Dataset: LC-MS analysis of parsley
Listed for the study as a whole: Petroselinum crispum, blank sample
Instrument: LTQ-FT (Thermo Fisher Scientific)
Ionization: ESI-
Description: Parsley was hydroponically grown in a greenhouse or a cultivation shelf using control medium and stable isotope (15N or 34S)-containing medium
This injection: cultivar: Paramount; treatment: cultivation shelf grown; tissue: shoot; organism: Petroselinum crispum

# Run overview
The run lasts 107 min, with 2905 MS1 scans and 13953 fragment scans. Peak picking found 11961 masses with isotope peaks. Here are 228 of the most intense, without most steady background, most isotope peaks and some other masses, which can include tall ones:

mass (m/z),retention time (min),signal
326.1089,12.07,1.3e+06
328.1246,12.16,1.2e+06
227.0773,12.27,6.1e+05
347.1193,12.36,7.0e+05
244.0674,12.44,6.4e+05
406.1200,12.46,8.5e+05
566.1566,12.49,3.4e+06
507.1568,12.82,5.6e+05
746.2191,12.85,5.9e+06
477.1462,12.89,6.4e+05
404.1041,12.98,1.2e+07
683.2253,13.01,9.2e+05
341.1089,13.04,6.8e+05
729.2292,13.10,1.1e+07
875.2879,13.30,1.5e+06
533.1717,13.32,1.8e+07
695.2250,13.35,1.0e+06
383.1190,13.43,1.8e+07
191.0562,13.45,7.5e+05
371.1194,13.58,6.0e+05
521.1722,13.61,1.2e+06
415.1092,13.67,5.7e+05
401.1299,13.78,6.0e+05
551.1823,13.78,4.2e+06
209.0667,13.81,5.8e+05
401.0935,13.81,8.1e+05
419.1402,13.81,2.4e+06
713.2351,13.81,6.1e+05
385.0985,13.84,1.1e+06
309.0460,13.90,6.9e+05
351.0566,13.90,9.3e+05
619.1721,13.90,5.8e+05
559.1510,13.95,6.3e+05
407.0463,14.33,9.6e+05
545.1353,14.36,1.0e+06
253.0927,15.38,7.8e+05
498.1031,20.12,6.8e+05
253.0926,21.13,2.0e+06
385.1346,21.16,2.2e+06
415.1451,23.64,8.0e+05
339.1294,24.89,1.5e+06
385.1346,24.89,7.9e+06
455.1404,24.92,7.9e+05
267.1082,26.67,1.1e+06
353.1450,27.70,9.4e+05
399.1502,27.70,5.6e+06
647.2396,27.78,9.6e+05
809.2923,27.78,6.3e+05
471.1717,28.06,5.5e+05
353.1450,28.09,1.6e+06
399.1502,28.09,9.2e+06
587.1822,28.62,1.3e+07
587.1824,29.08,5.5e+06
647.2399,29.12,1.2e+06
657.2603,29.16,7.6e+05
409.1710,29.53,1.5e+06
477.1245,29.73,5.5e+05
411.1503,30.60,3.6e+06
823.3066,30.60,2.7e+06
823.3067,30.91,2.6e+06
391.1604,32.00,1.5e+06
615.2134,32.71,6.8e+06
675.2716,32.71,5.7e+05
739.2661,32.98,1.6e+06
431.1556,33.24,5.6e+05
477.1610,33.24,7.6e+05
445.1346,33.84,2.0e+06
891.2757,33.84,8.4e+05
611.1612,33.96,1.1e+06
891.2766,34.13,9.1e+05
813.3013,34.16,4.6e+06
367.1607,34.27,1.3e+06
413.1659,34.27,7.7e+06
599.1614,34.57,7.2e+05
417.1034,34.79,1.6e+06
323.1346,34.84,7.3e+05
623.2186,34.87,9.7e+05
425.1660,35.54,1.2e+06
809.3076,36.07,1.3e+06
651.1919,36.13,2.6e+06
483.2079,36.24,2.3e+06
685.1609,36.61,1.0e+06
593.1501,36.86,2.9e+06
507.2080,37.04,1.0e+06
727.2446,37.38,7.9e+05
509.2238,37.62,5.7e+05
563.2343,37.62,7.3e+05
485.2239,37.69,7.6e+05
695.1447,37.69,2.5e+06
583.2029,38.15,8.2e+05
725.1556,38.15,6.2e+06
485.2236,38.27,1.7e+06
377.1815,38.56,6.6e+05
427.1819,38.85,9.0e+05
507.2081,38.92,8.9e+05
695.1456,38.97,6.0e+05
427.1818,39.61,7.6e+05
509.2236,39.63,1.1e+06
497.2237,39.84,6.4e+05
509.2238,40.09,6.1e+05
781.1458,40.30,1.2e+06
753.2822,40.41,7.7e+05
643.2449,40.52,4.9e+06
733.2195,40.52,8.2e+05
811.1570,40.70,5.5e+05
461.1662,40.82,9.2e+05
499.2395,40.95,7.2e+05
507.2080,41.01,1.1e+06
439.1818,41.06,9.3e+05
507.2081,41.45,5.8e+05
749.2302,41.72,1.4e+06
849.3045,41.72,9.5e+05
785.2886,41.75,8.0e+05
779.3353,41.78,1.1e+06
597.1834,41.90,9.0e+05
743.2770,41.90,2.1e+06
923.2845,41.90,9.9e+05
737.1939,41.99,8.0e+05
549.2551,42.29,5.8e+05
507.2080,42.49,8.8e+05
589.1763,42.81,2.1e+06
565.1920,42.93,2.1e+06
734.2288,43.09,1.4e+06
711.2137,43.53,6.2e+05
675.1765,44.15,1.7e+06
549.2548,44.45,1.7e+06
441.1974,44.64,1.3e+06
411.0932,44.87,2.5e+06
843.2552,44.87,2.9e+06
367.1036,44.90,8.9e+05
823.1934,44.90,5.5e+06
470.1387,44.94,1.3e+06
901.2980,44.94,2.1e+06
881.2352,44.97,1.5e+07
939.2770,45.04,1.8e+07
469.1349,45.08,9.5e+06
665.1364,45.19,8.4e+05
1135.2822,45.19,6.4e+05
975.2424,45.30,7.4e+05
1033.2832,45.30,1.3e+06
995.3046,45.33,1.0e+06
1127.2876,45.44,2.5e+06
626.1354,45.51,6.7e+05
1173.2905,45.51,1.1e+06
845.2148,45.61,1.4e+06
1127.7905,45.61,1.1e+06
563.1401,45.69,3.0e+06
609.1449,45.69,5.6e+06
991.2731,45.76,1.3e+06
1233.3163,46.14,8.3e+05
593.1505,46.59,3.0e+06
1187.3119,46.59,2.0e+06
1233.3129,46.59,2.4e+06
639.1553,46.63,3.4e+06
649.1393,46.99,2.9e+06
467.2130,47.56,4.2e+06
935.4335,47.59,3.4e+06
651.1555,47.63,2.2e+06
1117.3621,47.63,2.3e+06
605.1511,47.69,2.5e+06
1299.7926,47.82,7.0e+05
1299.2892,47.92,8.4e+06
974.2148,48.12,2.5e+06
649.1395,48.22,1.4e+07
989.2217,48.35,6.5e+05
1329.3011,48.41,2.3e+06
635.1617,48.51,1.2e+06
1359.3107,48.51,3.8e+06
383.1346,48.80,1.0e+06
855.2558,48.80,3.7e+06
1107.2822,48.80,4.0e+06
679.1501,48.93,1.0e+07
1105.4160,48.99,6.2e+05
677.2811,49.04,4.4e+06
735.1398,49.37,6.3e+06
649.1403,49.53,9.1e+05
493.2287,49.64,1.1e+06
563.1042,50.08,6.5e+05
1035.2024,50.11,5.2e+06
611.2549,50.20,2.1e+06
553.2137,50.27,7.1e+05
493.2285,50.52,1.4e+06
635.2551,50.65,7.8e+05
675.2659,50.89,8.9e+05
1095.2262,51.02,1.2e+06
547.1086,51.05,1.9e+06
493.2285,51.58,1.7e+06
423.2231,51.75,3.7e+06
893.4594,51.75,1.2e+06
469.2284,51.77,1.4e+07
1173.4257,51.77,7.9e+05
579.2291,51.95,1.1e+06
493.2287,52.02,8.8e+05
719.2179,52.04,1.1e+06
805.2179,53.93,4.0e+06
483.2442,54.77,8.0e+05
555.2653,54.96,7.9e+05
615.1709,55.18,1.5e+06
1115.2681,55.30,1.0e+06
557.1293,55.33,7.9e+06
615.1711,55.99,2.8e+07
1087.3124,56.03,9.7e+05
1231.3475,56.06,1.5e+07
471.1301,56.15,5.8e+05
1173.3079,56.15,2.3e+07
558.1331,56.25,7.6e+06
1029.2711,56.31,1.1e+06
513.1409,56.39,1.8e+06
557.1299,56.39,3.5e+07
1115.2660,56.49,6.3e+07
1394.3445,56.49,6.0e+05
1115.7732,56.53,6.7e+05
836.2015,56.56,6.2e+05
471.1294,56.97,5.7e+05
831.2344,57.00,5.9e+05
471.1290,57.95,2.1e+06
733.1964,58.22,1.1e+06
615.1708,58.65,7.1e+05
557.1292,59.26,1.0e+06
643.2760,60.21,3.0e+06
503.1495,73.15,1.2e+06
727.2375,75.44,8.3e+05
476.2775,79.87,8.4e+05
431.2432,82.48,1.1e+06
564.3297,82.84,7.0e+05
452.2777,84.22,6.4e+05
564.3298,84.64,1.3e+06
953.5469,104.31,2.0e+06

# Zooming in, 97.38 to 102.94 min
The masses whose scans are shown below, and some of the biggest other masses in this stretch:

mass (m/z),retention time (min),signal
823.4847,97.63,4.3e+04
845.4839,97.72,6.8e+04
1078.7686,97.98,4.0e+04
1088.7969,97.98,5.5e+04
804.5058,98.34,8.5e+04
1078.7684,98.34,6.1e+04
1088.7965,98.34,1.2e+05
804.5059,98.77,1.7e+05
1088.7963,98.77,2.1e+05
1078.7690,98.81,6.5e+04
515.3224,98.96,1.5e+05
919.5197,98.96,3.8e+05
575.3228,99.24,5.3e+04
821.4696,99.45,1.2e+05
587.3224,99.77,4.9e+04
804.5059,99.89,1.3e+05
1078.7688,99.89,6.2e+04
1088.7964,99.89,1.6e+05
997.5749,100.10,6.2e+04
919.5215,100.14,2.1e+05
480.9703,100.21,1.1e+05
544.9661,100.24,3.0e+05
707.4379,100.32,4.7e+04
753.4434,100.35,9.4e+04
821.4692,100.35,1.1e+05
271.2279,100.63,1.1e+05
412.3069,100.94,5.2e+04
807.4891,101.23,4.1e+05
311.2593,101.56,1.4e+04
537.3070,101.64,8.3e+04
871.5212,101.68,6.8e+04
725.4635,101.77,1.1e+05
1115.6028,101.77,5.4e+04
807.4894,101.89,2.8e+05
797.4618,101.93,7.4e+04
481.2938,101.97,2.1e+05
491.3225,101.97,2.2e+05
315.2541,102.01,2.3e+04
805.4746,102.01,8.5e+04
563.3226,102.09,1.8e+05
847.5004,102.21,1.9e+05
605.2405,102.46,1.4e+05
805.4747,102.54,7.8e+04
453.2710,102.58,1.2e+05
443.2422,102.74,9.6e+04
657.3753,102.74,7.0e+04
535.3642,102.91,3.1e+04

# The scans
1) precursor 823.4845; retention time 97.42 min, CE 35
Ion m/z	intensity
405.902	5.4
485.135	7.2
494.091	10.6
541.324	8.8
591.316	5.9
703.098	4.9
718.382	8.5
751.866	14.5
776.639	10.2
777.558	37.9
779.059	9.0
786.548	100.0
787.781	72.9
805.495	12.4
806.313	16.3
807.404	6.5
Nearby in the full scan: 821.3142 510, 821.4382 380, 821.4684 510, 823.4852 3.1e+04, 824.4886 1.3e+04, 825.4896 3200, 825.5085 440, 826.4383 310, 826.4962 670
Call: Ion formula probably C44H71O14-. Much of the strong signal is not assigned to this ion.

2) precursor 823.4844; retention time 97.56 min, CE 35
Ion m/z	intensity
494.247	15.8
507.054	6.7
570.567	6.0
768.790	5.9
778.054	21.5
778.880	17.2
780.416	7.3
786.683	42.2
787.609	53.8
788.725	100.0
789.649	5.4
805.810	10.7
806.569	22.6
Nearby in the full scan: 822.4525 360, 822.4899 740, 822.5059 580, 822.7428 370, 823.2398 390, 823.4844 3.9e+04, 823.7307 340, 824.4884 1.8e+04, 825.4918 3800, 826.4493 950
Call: Ion formula probably C44H71O14-. Much of the strong signal is not assigned to this ion.

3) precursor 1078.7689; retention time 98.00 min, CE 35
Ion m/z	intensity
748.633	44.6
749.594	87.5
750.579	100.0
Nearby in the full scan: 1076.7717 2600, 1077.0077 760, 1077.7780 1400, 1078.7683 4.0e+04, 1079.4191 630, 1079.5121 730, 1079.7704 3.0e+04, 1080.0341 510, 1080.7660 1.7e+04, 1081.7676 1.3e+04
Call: A weak lead: PS 53:5, C59H106NO10P, [M+CH3COO]-. (p = 0.55).
Peaks:
750.579 = C44H81NO6P-
749.594 = C45H81O8-
748.633 = C42H86NO9-

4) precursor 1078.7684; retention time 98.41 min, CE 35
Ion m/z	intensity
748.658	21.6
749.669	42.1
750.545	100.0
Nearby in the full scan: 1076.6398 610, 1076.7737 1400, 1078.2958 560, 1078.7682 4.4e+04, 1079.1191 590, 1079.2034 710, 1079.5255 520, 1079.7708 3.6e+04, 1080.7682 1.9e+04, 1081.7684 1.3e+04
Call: A weak lead: PS 53:5, C59H106NO10P, [M+CH3COO]-. (p = 0.57).
Peaks:
750.545 = C43H77NO7P-
749.669 = C47H89O6-

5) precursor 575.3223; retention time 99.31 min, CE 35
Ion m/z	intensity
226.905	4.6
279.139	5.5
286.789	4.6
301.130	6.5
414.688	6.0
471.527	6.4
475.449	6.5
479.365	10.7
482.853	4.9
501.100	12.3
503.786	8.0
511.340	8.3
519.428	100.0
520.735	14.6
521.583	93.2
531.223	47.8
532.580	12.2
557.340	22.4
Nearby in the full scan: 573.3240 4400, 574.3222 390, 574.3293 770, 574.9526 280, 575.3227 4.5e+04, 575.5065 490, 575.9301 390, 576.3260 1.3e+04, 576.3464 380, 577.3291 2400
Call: Ion formula probably C32H47O9-. Much of the strong signal is not assigned to this ion.

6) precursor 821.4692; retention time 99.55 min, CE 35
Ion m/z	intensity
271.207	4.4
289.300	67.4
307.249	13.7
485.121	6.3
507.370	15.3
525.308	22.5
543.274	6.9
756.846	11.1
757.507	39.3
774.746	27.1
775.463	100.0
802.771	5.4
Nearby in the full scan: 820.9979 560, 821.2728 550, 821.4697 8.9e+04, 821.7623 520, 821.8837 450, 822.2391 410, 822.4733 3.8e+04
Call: Ion formula probably C44H69O14-. (p = 0.57).
Peaks:
775.463 = C43H67O12- (loss of CH2O2)
525.308 = C28H45O9-
507.370 = C30H51O6-
307.249 = C16H35O5-
271.207 = C19H27O-

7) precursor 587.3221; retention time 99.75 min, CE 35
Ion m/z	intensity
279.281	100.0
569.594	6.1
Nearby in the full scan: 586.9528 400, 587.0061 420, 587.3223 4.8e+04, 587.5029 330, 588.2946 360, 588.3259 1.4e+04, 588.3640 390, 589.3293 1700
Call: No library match. Ranked ion formulas (unconfirmed): C27H48N4O8P- 0.28.

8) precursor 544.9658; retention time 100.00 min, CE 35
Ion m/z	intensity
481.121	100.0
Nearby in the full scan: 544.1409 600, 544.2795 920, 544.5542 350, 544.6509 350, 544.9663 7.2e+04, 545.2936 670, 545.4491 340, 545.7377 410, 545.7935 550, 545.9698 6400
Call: Reads as inorganic or metal-containing ion. A better scan would help confirm this. (p = 0.78)

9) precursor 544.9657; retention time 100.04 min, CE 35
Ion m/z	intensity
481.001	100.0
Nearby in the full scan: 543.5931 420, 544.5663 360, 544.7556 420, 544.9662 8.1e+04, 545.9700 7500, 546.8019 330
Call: Reads as inorganic or metal-containing ion. A better scan would help confirm this. (p = 0.78)

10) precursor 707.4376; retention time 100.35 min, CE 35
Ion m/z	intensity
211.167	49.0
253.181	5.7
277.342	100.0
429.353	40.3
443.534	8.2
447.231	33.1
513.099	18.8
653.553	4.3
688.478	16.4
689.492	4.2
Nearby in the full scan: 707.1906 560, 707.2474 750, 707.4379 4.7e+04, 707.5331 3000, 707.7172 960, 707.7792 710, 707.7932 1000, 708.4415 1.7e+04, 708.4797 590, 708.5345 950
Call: Ion formula probably C39H63O11-. Another ion of the same compound would help confirm this. Much of the strong signal is not assigned to this ion.

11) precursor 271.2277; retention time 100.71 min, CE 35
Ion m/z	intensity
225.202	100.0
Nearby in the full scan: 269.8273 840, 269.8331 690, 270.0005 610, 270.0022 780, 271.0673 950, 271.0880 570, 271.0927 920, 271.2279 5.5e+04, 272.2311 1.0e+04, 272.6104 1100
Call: Ion formula probably C16H31O3-. A better scan would help confirm this. Much of the strong signal is not assigned to this ion.

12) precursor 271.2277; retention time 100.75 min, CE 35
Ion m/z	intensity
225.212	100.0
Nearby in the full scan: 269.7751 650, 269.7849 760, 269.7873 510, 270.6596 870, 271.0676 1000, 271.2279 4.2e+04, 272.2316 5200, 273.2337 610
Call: Ion formula probably C16H31O3-. A better scan would help confirm this. Much of the strong signal is not assigned to this ion.

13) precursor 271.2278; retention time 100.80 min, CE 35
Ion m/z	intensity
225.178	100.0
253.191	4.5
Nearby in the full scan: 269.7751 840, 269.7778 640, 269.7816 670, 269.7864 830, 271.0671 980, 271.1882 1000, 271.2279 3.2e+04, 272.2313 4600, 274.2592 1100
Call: Ion formula probably C16H31O3-. A better scan would help confirm this. Much of the strong signal is not assigned to this ion.

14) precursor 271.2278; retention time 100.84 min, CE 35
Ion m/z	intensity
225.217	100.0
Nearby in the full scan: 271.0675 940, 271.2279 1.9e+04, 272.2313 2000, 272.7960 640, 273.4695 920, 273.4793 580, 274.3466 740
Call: Composition C16H31O3-; not identified further. A better scan would help confirm this. Much of the strong signal is not assigned to this ion.

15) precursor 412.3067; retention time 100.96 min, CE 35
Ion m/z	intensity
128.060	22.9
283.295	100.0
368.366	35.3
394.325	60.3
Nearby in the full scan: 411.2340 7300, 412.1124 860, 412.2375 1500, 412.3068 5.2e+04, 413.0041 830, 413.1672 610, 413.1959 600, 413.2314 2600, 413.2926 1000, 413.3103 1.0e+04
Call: Ion formula probably C23H42NO5-. A better scan would help confirm this. Much of the strong signal is not assigned to this ion.

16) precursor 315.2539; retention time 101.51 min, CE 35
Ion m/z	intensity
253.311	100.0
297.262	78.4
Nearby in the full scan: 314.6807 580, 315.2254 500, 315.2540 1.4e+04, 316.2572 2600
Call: Ion formula probably C18H35O4-. Much of the strong signal is not assigned to this ion.

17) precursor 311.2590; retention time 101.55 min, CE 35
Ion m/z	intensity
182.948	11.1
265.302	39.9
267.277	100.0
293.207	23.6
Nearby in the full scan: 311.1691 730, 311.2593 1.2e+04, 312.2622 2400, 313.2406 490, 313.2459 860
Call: Ion formula probably C19H35O3-. Much of the strong signal is not assigned to this ion.

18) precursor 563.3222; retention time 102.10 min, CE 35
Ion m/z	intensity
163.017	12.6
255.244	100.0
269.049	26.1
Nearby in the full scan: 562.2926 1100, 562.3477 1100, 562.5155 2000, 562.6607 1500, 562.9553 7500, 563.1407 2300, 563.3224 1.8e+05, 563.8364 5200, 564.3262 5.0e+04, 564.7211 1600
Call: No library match. Ranked ion formulas (unconfirmed): C25H48N4O8P- 0.45.

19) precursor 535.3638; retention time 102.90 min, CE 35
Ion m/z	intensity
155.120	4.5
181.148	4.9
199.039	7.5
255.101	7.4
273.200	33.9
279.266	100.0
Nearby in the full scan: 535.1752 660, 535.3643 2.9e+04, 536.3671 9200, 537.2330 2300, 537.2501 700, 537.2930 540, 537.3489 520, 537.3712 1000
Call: Ion formula probably C31H51O7-. Much of the strong signal is not assigned to this ion.

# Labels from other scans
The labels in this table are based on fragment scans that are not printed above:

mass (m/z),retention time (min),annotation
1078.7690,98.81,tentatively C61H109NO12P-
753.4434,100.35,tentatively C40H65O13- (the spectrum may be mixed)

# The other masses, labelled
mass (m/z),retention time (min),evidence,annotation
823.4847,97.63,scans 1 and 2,tentatively C44H71O14- (the spectrum may be mixed)
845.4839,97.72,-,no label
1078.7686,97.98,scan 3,"tentatively PS 53:5, C59H106NO10P [M+CH3COO]-"
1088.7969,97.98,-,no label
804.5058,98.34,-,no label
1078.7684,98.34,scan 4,"tentatively PS 53:5, C59H106NO10P [M+CH3COO]-"
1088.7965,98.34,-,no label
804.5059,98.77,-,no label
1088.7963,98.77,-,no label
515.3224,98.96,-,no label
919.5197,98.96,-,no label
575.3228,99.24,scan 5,tentatively C32H47O9- (the spectrum may be mixed)
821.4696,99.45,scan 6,tentatively C44H69O14-
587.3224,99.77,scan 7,no label
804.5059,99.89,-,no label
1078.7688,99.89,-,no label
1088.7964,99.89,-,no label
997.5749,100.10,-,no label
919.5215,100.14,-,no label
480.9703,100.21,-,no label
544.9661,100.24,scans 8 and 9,probably an inorganic or metal-containing ion
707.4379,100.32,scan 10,tentatively C39H63O11- (the spectrum may be mixed)
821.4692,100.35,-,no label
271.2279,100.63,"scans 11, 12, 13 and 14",tentatively C16H31O3- (the spectrum may be mixed)
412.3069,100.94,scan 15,tentatively C23H42NO5- (the spectrum may be mixed)
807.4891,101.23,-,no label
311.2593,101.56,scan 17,tentatively C19H35O3- (the spectrum may be mixed)
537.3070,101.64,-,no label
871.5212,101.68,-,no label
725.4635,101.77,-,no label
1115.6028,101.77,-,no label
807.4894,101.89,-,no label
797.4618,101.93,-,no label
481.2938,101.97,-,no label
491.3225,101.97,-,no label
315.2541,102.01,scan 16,tentatively C18H35O4- (the spectrum may be mixed)
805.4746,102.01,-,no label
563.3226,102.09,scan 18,no label
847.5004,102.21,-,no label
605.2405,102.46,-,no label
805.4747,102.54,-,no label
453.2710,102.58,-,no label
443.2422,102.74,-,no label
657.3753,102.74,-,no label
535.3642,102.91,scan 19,tentatively C31H51O7- (the spectrum may be mixed)